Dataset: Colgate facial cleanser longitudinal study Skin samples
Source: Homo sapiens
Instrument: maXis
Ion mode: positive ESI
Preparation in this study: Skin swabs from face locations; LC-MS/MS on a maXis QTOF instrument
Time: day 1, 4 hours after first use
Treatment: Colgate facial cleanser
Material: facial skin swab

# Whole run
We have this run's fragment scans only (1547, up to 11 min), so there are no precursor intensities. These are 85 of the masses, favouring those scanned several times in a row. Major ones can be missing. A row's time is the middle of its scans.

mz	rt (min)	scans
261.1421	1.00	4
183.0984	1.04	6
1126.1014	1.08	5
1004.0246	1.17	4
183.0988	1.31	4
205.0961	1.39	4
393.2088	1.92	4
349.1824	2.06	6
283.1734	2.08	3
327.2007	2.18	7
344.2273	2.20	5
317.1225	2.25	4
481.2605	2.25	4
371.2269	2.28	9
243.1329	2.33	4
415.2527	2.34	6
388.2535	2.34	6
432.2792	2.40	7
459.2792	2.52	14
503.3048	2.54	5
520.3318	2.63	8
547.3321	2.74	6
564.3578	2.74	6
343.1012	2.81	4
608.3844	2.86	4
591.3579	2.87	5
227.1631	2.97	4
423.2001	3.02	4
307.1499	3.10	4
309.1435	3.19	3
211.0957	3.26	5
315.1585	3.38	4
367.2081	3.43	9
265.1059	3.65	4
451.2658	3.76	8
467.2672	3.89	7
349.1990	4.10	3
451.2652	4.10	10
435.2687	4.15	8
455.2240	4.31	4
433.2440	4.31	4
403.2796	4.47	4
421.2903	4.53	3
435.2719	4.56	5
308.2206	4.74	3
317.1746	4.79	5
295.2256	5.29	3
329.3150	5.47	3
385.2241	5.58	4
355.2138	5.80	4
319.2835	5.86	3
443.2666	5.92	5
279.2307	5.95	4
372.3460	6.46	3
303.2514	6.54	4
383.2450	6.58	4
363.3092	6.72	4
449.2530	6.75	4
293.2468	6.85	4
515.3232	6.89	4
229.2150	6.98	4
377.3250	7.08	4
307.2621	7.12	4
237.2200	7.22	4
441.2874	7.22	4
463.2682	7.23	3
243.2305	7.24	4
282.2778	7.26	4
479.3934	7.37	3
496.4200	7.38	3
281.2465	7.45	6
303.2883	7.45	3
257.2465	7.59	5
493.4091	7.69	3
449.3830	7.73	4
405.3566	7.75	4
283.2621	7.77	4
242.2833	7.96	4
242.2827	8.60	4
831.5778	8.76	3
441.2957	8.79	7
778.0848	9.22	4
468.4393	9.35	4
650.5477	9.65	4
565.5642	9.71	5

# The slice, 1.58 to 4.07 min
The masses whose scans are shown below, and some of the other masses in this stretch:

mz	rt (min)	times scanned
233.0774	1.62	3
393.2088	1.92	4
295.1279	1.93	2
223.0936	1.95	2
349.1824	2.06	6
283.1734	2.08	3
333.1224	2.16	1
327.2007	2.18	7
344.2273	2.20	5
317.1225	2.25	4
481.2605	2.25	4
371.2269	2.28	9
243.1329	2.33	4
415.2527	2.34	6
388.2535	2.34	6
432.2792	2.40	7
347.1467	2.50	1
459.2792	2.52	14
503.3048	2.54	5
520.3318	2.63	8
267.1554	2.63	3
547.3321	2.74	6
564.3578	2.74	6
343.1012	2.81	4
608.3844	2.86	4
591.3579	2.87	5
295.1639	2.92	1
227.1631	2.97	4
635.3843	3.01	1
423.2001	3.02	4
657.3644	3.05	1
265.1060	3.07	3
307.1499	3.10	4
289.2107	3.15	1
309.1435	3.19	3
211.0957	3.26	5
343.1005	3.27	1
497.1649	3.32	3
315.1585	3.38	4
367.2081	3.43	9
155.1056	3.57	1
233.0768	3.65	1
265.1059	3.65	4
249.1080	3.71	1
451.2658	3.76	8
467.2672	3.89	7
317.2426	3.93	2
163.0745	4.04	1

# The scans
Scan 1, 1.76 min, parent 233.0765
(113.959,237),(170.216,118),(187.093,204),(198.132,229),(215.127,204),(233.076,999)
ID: Tentative composition C11H14NaO4+. A better scan would help confirm this.

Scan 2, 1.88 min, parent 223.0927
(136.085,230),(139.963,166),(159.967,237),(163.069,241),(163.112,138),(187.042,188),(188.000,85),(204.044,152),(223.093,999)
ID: Tentative composition C10H16NaO4+. A better scan would help confirm this.

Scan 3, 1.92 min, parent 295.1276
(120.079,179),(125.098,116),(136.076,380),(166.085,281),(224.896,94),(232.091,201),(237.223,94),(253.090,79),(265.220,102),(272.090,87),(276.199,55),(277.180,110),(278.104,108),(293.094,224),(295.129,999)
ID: Tentatively Glutamylphenylalanine, NC(CCC(=O)NC(Cc1ccccc1)C(=O)O)C(=O)O or a related isomer (C14H18N2O5, [M+H]+).

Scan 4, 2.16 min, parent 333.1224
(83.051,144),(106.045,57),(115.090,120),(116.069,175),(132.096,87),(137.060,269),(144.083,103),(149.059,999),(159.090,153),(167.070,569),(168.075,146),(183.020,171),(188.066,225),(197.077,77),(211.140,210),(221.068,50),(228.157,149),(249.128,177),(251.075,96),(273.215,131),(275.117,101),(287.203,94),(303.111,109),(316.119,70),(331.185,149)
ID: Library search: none. No formula scored well. Mass differences fit CH2O to 303.111. Fragments with one fitting formula: 116.069 C5H10NO2+.

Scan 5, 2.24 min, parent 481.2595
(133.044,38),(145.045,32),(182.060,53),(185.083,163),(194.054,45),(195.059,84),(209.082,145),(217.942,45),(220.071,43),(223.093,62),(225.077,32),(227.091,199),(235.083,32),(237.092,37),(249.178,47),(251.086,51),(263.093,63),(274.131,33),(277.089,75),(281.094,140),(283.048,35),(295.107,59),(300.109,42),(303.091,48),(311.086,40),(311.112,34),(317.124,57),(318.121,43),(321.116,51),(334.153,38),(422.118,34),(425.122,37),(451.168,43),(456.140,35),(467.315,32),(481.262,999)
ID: Tentative composition C20H42NaO11+. This ion alone may not settle the call.

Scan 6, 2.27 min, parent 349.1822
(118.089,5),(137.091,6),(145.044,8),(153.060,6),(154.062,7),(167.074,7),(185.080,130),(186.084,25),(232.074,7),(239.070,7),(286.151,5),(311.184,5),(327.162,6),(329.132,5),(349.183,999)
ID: [M+Na]+ of C14H30O8; best candidate, uncertain: heptaethylene glycol, OCCOCCOCCOCCOCCOCCOCCO. This ion alone may not settle the call.
Annotated peaks:
- 185.080: C9H13O4+
- 349.183: C14H30NaO8+ (precursor)

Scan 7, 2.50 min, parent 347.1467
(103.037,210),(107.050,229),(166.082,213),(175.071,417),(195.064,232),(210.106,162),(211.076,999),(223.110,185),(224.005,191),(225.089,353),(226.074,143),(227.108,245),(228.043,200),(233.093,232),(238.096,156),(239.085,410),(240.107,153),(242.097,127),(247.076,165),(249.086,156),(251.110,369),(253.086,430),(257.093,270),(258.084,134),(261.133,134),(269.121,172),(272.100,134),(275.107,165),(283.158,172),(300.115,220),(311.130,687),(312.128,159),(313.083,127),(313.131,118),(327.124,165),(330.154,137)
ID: Tentative composition C19H23O6+. A better scan would help confirm this.

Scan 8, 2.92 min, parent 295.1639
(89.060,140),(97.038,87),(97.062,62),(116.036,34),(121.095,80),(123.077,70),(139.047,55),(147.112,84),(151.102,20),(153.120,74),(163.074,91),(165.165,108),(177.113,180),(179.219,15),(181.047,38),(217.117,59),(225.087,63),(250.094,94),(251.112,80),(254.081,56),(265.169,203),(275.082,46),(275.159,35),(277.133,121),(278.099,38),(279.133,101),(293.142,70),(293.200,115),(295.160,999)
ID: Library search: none. No formula scored well. Mass differences fit HF to 275.159, C6H6 to 217.117. Fragments with one fitting formula: 147.112 C6H15N2O2+, 89.060 C4H9O2+. Possible markers: 89.060 (polyethylene glycol unit).

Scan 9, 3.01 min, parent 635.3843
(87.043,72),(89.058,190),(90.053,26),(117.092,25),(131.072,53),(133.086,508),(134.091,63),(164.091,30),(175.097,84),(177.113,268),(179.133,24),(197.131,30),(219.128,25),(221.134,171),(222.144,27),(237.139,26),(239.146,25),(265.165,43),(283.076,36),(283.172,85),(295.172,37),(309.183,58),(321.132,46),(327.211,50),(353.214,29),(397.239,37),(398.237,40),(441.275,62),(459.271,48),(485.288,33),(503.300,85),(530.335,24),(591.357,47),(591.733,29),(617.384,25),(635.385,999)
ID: [M+H]+ of C28H58O15; best candidate, uncertain: HO-PEG14-OH, OCCOCCOCCOCCOCCOCCOCCOCCOCCOCCOCCOCCOCCOCCO. Class: Organooxygen compounds.
Annotated peaks:
- 87.043: C4H7O2+
- 117.092: C6H13O2+
- 133.086: C6H13O3+
- 175.097: C8H15O4+
- 177.113: C8H17O4+
- 197.131: C15H17+
- 265.165: C12H25O6+
- 295.172: C13H27O7+
- 309.183: C21H25O2+
- 321.132: C17H21O6+
- 327.211: C25H27+
- 353.214: C16H33O8+
- 591.357: C26H55O14+ loss of C2H4O
- 635.385: C28H59O15+ (precursor)
Ranked candidates for C28H58O15 [M+H]+:
- HO-PEG14-OH, OCCOCCOCCOCCOCCOCCOCCOCCOCCOCCOCCOCCOCCOCCO (0.65)
- other (0.35)

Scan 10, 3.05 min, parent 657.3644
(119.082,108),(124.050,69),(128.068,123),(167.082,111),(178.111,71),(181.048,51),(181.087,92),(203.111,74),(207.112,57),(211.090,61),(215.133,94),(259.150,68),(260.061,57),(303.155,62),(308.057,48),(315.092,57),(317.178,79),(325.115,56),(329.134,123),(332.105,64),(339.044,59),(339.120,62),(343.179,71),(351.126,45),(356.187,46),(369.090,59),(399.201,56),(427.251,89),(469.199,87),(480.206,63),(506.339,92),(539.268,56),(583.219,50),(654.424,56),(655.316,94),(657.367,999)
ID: Appears at about the same time as scan 9, and together they fit one molecule, C28H58O15, as [M+H]+ there and [M+Na]+ here. That would make the ion C28H58NaO15+.

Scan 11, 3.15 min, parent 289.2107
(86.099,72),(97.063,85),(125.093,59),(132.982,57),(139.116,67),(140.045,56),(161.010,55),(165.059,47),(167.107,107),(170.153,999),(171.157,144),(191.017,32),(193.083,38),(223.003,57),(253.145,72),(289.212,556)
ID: Likely formula C14H28N2O4 ([M+H]+, ion C14H29N2O4+). A better scan would help confirm this.
Annotated peaks:
- 97.063: C6H9O+
- 170.153: C10H20NO+
- 289.212: C14H29N2O4+ (precursor)
Ranked candidates for C14H28N2O4 [M+H]+:
- 2-[2-hydroxyethyl-[2-(octanoylamino)ethyl]amino]acetic acid, CCCCCCCC(=O)NCCN(CCO)CC(=O)O (0.31)
- 2-[1-hydroxyethyl-[2-(octanoylamino)ethyl]amino]acetic acid, CCCCCCCC(=O)NCCN(CC(=O)O)C(C)O (0.03)
- other (0.66)

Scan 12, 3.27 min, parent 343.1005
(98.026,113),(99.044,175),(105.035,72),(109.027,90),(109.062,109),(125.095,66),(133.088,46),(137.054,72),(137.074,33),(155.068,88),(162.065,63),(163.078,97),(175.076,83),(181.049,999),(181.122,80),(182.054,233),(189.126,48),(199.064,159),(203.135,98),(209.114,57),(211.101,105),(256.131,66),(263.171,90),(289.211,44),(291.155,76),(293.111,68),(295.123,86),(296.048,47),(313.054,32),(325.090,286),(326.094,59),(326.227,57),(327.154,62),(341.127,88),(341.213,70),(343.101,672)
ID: Likely formula C15H18O9 ([M+H]+, ion C15H19O9+). A better scan would help confirm this.
Annotated peaks:
- 99.044: C5H7O2+
- 109.027: C6H5O2+
- 125.095: C8H13O+
- 175.076: C11H11O2+
- 181.049: C9H9O4+
- 181.122: C11H17O2+
- 325.090: C15H17O8+ loss of H2O
- 343.101: C15H19O9+ (precursor)

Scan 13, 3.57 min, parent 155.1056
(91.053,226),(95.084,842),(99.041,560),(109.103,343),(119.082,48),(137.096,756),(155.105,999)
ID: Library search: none. No formula scored well. Mass differences fit H2O to 137.096, C2H4O2 to 95.084.

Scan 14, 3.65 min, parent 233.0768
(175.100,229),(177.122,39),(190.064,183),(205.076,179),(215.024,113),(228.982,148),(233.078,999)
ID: Tentative composition C11H14NaO4+. A better scan would help confirm this.

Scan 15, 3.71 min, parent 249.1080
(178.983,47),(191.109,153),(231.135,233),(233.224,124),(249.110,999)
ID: Tentative composition C12H18NaO4+. A better scan would help confirm this.

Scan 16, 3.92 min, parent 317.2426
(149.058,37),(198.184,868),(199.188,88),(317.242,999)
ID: [M+H]+ of C16H32N2O4, probably 2-[2-(decanoylamino)ethyl-(2-hydroxyethyl)amino]acetic acid, CCCCCCCCCC(=O)NCCN(CCO)CC(=O)O. Class: Carboxylic acids and derivatives.
Annotated peaks:
- 198.184: C12H24NO+
- 317.242: C16H33N2O4+ (precursor)
Ranked candidates for C16H32N2O4 [M+H]+:
- 2-[2-(decanoylamino)ethyl-(2-hydroxyethyl)amino]acetic acid, CCCCCCCCCC(=O)NCCN(CCO)CC(=O)O (0.76)
- other (0.24)

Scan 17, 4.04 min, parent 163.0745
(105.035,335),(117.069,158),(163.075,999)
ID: Likely formula C10H10O2 ([M+H]+, ion C10H11O2+). A better scan would help confirm this.
Annotated peaks:
- 105.035: C7H5O+ loss of C3H6O
- 117.069: C9H9+ loss of CH2O2
- 163.075: C10H11O2+ (precursor)
Ranked candidates for C10H10O2 [M+H]+:
- 6-(furan-2-yl)hex-5-yn-2-one, CC(=O)CCC#Cc1ccco1 (0.21)
- Benzoylacetone, CC(=O)CC(=O)c1ccccc1 (0.16)
- 1-(7-methoxycyclohepta-1,3,4,6-tetraen-1-yl)ethanone, COC1=CC=C=CC=C1C(C)=O (0.16)
- Allyl benzoate, C=CCOC(=O)c1ccccc1 (0.04)
- other (0.43)

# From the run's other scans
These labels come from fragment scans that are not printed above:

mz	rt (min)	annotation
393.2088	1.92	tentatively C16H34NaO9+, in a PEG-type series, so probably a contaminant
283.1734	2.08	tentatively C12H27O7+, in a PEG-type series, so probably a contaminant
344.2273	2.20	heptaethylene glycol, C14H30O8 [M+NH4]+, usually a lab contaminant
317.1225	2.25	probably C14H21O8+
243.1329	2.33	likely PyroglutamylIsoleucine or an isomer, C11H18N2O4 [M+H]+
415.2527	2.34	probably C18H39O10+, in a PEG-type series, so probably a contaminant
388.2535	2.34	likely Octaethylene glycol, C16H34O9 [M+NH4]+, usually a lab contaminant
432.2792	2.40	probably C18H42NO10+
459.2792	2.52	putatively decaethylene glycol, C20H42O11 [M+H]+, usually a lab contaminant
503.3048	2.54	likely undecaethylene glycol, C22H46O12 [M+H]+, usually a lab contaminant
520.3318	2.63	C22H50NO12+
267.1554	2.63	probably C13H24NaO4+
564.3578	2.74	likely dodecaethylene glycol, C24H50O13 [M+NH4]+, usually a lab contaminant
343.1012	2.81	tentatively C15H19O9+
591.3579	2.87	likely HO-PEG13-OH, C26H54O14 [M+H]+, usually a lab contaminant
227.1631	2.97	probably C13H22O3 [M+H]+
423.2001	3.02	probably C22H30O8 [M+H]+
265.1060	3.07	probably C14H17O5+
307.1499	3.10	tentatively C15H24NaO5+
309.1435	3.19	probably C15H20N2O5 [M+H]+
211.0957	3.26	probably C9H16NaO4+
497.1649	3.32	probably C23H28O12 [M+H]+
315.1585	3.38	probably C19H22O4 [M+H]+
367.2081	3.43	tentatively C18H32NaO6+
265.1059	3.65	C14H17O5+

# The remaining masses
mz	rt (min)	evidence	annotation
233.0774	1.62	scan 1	tentatively C11H14NaO4+
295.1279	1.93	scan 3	tentatively Glutamylphenylalanine or an isomer, C14H18N2O5 [M+H]+
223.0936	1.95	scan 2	tentatively C10H16NaO4+
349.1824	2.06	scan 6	tentatively heptaethylene glycol, C14H30O8 [M+Na]+, usually a lab contaminant
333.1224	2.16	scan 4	unknown
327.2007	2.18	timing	probably [M+H]+ of the molecule that gives 344.2273 (heptaethylene glycol), usually a lab contaminant
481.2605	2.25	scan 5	tentatively C20H42NaO11+, in a PEG-type series, so probably a contaminant
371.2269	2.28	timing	probably [M+H]+ of the molecule that gives 388.2535 (likely Octaethylene glycol), usually a lab contaminant
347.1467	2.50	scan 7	tentatively C19H23O6+
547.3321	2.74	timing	probably [M+H]+ of the molecule that gives 564.3578 (likely dodecaethylene glycol), usually a lab contaminant
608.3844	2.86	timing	probably [M+NH4]+ of the molecule that gives 591.3579 (likely HO-PEG13-OH), usually a lab contaminant
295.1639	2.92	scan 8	unknown
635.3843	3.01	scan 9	tentatively HO-PEG14-OH, C28H58O15 [M+H]+, usually a lab contaminant
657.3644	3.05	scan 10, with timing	probably [M+Na]+ of the molecule that gives 635.3843 (tentatively HO-PEG14-OH), usually a lab contaminant
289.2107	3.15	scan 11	probably C14H28N2O4 [M+H]+
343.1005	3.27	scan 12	probably C15H18O9 [M+H]+
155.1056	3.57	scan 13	unknown
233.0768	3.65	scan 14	tentatively C11H14NaO4+
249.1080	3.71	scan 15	tentatively C12H18NaO4+
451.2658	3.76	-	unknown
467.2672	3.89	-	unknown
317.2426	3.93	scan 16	likely 2-[2-(decanoylamino)ethyl-(2-hydroxyethyl)amino]acetic acid, C16H32N2O4 [M+H]+, usually a lab contaminant
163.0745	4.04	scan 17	probably C10H10O2 [M+H]+

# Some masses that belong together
- At 2.20 min, 2 masses probably come from one molecule, heptaethylene glycol (C14H30O8), usually a lab contaminant: 344.2273 [M+NH4]+ and 327.2007 [M+H]+.
- At 2.34 min, 2 masses probably come from one molecule, likely Octaethylene glycol (C16H34O9), usually a lab contaminant: 388.2535 [M+NH4]+ and 371.2269 [M+H]+.
- At 2.74 min, 2 masses probably come from one molecule, likely dodecaethylene glycol (C24H50O13), usually a lab contaminant: 564.3578 [M+NH4]+ and 547.3321 [M+H]+.
- At 2.87 min, 2 masses probably come from one molecule, likely HO-PEG13-OH (C26H54O14), usually a lab contaminant: 591.3579 [M+H]+ and 608.3844 [M+NH4]+.
- At 3.01 min, 2 masses probably come from one molecule, tentatively HO-PEG14-OH (C28H58O15), usually a lab contaminant: 635.3843 [M+H]+ and 657.3644 [M+Na]+.